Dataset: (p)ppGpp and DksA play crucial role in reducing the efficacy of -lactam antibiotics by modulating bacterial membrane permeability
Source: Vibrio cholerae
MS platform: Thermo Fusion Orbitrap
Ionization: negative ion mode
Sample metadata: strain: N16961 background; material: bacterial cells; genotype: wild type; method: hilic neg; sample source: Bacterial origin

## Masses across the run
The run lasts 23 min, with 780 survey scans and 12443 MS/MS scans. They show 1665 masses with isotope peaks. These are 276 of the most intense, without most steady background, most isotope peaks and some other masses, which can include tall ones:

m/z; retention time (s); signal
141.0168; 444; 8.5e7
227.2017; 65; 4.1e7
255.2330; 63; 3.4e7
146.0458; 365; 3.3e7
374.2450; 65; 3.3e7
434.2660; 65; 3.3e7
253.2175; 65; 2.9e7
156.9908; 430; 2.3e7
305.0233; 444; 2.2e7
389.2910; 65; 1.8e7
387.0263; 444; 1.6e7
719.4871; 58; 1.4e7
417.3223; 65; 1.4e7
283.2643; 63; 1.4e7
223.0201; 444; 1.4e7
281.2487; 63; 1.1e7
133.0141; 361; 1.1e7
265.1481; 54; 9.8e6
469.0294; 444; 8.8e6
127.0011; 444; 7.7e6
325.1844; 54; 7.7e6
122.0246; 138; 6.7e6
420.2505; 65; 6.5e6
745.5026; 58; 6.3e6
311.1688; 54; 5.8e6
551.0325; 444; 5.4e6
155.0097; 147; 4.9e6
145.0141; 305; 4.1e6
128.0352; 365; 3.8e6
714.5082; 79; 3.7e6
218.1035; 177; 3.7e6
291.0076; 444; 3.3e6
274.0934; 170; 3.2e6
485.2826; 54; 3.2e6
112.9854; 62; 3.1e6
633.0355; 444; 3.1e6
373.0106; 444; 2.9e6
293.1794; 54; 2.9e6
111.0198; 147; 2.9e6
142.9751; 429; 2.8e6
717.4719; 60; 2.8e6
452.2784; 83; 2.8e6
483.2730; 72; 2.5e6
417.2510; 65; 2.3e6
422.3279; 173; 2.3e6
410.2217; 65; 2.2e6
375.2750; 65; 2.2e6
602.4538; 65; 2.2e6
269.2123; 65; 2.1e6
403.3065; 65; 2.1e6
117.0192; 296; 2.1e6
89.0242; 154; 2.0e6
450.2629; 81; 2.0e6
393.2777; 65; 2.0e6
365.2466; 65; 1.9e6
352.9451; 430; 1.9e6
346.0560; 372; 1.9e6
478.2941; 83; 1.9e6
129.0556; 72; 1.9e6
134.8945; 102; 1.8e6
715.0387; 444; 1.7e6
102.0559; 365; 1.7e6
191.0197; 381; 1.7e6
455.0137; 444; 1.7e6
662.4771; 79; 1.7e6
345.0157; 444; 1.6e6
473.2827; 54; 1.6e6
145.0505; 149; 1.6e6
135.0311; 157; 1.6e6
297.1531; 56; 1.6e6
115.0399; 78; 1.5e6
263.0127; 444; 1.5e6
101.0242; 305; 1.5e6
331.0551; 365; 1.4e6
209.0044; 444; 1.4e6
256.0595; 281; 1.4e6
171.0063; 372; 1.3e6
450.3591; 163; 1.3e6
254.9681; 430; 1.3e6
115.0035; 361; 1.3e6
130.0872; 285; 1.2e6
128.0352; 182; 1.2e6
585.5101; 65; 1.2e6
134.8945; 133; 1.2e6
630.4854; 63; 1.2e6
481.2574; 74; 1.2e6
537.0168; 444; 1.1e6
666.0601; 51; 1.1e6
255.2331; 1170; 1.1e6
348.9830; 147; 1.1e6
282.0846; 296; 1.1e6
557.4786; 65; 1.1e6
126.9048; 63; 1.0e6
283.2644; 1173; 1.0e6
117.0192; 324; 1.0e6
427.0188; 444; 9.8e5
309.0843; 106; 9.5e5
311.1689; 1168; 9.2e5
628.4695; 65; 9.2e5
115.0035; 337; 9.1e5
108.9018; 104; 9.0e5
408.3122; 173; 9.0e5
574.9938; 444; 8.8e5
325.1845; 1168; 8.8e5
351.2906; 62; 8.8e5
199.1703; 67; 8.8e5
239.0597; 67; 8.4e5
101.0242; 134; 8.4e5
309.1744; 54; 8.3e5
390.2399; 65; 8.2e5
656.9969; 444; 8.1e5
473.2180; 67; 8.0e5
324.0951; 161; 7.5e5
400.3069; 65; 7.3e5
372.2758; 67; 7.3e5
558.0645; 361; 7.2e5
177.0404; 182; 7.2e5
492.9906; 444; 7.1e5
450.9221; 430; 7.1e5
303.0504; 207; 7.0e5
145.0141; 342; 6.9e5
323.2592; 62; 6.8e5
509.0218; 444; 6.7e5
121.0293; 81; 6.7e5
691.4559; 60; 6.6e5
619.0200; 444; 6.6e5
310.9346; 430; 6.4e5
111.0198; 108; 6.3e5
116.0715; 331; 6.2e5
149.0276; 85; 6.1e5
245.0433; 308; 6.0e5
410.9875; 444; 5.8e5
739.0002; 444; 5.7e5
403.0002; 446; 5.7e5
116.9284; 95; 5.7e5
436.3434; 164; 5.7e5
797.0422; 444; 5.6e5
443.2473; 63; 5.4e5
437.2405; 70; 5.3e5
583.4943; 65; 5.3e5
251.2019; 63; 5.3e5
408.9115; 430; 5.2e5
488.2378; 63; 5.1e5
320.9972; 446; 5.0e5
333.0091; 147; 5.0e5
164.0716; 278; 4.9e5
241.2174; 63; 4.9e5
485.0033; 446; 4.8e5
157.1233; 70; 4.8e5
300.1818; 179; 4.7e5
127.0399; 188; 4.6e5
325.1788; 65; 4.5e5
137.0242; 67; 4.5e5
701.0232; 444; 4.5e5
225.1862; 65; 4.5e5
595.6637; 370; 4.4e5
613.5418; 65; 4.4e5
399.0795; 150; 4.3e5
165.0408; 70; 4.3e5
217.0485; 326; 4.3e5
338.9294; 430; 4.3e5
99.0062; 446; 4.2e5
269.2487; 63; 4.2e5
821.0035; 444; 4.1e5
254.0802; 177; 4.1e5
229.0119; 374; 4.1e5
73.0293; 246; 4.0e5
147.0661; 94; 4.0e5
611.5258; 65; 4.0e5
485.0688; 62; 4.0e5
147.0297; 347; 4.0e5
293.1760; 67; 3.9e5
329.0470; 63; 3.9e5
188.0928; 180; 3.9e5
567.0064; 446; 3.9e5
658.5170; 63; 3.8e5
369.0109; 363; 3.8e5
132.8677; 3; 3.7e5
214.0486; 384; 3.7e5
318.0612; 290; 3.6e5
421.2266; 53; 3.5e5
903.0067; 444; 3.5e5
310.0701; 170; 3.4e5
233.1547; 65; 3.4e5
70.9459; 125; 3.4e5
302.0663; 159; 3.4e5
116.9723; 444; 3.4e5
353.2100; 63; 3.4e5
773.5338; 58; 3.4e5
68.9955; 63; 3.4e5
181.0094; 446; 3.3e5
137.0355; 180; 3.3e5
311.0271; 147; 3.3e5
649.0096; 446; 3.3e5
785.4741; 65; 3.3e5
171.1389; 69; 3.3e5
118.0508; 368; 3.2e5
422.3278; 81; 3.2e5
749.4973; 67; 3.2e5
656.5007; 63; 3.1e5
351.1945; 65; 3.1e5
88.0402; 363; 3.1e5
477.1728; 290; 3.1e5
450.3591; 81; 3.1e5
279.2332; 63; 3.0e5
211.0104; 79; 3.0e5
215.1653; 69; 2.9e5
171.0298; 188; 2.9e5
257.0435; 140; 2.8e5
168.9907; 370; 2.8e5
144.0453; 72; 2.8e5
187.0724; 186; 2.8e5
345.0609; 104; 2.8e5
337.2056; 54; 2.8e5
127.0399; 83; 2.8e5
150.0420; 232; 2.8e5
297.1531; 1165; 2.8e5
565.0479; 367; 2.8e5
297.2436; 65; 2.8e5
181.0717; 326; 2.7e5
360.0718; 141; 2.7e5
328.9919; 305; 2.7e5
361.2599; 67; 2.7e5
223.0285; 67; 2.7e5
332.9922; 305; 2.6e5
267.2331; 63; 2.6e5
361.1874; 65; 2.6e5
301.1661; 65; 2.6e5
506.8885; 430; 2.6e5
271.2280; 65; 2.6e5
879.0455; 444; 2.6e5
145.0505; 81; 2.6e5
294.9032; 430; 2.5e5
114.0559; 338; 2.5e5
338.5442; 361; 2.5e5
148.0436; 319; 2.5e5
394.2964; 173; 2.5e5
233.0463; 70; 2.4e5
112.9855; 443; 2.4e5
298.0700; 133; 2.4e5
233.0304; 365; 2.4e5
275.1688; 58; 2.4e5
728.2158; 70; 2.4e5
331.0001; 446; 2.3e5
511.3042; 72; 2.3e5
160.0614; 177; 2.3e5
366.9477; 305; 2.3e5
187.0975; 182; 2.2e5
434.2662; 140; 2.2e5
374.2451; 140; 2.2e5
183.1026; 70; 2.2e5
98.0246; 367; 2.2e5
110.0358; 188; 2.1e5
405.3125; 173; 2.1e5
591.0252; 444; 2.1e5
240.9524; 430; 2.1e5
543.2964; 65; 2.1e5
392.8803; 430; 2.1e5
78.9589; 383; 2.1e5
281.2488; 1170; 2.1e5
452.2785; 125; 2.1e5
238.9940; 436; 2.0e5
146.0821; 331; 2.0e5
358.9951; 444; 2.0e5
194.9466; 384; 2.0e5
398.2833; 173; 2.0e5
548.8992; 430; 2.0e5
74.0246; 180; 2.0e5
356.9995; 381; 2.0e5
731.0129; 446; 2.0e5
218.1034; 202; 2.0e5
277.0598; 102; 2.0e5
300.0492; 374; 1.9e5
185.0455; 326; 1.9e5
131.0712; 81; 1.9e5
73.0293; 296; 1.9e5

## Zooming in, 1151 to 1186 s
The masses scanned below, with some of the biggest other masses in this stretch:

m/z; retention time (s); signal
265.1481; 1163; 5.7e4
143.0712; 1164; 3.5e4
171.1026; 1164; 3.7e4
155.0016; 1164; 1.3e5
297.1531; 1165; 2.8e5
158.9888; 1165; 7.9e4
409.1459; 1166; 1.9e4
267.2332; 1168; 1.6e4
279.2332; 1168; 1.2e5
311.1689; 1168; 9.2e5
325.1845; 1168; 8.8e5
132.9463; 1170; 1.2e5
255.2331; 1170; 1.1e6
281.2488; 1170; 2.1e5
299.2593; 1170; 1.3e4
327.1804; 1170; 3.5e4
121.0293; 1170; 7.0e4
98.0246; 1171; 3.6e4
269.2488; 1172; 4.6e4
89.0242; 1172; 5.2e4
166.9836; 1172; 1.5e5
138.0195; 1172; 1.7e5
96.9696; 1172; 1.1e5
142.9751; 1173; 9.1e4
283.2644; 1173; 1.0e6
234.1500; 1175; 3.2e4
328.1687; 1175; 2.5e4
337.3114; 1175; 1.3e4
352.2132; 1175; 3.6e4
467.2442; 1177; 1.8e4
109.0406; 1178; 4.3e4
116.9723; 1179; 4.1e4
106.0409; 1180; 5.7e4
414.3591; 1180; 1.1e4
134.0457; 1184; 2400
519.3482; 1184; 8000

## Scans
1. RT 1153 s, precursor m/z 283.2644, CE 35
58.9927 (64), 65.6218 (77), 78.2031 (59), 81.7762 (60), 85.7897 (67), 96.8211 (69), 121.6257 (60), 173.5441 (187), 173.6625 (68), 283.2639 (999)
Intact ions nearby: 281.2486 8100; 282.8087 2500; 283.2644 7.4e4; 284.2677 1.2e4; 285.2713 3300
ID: Tentative composition C18H35O2-. This scan alone may not settle the call.

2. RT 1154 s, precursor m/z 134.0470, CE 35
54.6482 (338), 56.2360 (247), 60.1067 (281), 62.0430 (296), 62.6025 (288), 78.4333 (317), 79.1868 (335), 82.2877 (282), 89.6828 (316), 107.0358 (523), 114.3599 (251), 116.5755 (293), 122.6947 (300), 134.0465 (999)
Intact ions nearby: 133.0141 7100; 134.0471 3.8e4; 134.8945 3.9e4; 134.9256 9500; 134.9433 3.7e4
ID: Ion formula C5H4N5-; adduct and structure open. This scan alone may not settle the call. Much of the strong signal is not assigned to this ion.

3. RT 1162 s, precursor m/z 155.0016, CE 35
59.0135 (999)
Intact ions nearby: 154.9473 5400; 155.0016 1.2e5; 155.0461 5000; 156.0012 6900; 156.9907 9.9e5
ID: Tentative composition C3H7O5S-. The call may need more than this one scan.
Ranked candidates for C3H8O5S [M-H]-: 45% LLQ, O=S(=O)(O)CC(O)CO; 3% 2,2-dihydroxypropane-1-sulfonic acid, CC(O)(O)CS(=O)(=O)O; 52% something else
Peak formulas, by exact mass: 59.0135 C2H3O2- (loss of CH4O3S)

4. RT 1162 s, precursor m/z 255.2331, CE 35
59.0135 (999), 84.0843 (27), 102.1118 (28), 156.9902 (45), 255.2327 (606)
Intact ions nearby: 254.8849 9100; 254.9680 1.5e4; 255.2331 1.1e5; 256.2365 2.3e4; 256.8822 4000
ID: Likely formula C16H32O2 ([M-H]-, ion C16H31O2-).
Ranked candidates for C16H32O2 [M-H]-: 25% Tetradecyl acetate, CCCCCCCCCCCCCCOC(C)=O; 4% tetradecan-2-yl acetate, CCCCCCCCCCCCC(C)OC(C)=O; 71% something else
Peak formulas, by exact mass: 59.0135 C2H3O2-; 255.2327 C16H31O2- precursor

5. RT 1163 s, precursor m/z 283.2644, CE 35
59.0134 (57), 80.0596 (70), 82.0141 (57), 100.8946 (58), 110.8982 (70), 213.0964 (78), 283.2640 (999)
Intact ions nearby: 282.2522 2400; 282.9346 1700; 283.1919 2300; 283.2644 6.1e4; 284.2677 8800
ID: Tentative composition C18H35O2-.

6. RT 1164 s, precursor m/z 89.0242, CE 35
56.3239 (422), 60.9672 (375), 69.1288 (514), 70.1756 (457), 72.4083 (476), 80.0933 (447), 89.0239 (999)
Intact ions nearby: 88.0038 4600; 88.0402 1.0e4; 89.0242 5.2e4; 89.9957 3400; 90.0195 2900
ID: Ion formula C3H5O3-; adduct and structure open. May be an in-source fragment. Much of the strong signal is not assigned to this ion.

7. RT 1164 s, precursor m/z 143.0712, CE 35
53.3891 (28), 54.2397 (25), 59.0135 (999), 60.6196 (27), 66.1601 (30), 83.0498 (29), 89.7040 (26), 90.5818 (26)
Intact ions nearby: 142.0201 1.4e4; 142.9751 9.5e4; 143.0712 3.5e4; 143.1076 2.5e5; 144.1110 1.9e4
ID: Likely formula C7H12O3 ([M-H]-, ion C7H11O3-). The spectrum may be mixed.
Peak formulas, by exact mass: 59.0135 C2H3O2- (loss of C5H8O)

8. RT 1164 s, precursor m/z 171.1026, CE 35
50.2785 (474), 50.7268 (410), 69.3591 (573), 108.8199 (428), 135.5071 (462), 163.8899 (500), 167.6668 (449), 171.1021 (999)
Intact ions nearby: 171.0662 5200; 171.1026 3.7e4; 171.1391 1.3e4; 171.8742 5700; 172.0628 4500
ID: Tentative composition C9H15O3-. This scan alone may not settle the call. Much of the strong signal is not assigned to this ion.

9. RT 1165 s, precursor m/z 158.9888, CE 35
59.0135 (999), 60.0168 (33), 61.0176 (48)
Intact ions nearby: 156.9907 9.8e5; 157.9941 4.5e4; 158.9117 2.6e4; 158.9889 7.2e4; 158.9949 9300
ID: Tentative formulas, best first: C3H8ClO3S-, score 0.11. The spectrum may be mixed.

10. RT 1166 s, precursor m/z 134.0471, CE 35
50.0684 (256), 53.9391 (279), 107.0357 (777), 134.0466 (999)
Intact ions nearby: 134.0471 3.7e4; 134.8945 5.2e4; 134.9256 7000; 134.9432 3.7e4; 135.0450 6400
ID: Tentative composition C5H4N5-.
Peak formulas, by exact mass: 107.0357 C4H3N4- (loss of HCN); 134.0466 C5H4N5- precursor

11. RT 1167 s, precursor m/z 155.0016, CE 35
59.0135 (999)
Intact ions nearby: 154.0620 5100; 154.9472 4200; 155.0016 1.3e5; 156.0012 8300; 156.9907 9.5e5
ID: Tentative composition C3H7O5S-. The call may need more than this one scan.
Ranked candidates for C3H8O5S [M-H]-: 45% LLQ, O=S(=O)(O)CC(O)CO; 3% 2,2-dihydroxypropane-1-sulfonic acid, CC(O)(O)CS(=O)(=O)O; 52% something else
Peak formulas, by exact mass: 59.0135 C2H3O2- (loss of CH4O3S)

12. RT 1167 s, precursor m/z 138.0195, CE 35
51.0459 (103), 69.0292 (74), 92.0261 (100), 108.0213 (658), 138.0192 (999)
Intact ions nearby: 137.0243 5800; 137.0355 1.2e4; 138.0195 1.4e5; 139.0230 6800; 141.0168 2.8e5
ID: Likely formula C6H5NO3 ([M-H]-, ion C6H4NO3-).

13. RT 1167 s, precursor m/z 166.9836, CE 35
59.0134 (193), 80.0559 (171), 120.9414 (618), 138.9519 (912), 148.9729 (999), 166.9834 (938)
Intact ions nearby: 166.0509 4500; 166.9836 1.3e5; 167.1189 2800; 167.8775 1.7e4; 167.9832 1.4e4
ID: Reads as inorganic or metal-containing ion.

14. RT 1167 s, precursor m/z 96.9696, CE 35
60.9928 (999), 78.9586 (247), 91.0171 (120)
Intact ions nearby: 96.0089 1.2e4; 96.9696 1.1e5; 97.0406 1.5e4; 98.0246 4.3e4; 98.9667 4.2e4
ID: Likely formula CH3ClO3 ([M-H]-, ion CH2ClO3-). This scan alone may not settle the call.
Ranked candidates: 28% chloromethanetriol, OC(O)(O)Cl as [M-H]-; 9% Carbonic acid, O=C(O)O as [M+Cl]-; 63% something else
Peak formulas, by exact mass: 60.9928 CHO3- (loss of HCl); 78.9586 CClO2- (loss of H2O)

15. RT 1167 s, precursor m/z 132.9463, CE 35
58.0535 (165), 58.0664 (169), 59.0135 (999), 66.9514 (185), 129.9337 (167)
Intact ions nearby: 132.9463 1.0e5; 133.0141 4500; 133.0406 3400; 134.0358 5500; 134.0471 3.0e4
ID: Unassigned.

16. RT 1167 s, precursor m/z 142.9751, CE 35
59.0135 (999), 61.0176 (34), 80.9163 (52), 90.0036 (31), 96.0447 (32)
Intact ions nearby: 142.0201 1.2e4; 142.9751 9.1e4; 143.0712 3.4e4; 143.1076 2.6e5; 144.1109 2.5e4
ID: Tentative composition C2H4ClO5-. This ion alone may not settle the call. The spectrum may be mixed.

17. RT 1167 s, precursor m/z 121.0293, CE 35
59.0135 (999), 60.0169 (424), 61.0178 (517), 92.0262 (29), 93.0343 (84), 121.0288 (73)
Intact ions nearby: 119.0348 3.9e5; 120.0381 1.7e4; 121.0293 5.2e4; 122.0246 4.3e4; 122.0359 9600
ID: Likely formula C7H6O2 ([M-H]-, ion C7H5O2-).

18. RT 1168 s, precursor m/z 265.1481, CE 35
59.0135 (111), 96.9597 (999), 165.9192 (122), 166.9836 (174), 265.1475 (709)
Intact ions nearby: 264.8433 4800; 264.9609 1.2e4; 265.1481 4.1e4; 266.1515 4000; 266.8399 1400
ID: [M-H]- of C12H26O4S; a weak lead is Dodecyl sulfate, CCCCCCCCCCCCOS(=O)(=O)O or something close to it.
Peak formulas, by exact mass: 59.0135 C2H3O2-; 96.9597 HO4S-; 265.1475 C12H25O4S- precursor

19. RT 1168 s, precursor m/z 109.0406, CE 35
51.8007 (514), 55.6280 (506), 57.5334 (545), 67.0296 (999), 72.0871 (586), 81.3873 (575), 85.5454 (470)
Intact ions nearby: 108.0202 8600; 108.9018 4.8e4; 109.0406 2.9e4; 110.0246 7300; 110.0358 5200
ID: Ion formula C5H5N2O-; adduct and structure open. This scan alone may not settle the call. Much of the strong signal is not assigned to this ion. The spectrum may be mixed.

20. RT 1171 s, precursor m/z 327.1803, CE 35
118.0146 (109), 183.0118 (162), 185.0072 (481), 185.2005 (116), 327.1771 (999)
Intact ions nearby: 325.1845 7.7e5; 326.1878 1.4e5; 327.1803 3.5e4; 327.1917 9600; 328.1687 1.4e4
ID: Tentative composition C18H29O3S-. The selected precursor is its M+2 isotope peak.

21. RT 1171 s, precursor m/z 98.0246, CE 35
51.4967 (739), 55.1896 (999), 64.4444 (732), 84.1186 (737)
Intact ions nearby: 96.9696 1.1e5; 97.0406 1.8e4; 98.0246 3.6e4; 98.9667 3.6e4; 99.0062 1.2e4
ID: Tentative composition C4H4NO2-. This scan alone may not settle the call. Much of the strong signal is not assigned to this ion.

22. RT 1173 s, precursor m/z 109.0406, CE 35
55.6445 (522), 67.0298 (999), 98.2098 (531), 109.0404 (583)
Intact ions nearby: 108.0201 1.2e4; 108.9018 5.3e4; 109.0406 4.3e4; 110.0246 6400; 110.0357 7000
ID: Ion formula C5H5N2O-; adduct and structure open. This scan alone may not settle the call. The spectrum may be mixed.

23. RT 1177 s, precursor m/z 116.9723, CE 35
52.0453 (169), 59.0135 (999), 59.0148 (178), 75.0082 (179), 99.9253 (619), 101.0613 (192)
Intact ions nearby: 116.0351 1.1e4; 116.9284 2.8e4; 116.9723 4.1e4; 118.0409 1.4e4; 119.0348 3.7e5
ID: Unknown. The spectrum may be mixed.

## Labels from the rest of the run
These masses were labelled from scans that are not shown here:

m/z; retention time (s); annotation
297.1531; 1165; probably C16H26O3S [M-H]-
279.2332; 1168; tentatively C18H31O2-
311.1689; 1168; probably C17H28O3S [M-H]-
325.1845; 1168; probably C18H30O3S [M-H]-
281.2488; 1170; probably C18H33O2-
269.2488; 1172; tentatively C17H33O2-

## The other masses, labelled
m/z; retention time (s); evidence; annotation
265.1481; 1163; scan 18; tentatively Dodecyl sulfate or an isomer, C12H26O4S [M-H]-, usually a lab contaminant
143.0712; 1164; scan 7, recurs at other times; probably C7H12O3 [M-H]- (the spectrum may be mixed) (perhaps background, or a peak's tail)
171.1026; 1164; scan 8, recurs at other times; tentatively C9H15O3- (the spectrum may be mixed) (perhaps background, or a peak's tail)
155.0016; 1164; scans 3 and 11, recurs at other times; tentatively C3H7O5S- (perhaps background, or a peak's tail)
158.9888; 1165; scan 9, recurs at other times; no label (perhaps background, or a peak's tail)
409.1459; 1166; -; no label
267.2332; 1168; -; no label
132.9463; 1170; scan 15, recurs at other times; no label (perhaps background, or a peak's tail)
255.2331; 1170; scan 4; probably C16H32O2 [M-H]-
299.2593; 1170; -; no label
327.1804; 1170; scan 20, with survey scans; probably an isotope peak of 325.1845
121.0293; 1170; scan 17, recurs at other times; probably C7H6O2 [M-H]- (perhaps background, or a peak's tail)
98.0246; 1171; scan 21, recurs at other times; tentatively C4H4NO2- (the spectrum may be mixed) (perhaps background, or a peak's tail)
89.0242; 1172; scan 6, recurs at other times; probably C3H5O3- (the spectrum may be mixed) (perhaps background, or a peak's tail)
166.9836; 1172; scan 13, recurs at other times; probably an inorganic or metal-containing ion (perhaps background, or a peak's tail)
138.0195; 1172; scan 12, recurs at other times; probably C6H5NO3 [M-H]- (perhaps background, or a peak's tail)
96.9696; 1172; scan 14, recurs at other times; probably CH3ClO3 [M-H]- (perhaps background, or a peak's tail)
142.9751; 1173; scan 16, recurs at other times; tentatively C2H4ClO5- (the spectrum may be mixed) (perhaps background, or a peak's tail)
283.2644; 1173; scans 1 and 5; tentatively C18H35O2-
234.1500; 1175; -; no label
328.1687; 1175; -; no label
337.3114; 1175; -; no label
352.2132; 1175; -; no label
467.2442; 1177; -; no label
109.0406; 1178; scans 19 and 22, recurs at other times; probably C5H5N2O- (the spectrum may be mixed) (perhaps background, or a peak's tail)
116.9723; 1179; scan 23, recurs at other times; no label (perhaps background, or a peak's tail)
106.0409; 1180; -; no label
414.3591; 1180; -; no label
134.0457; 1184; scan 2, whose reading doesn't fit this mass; no label
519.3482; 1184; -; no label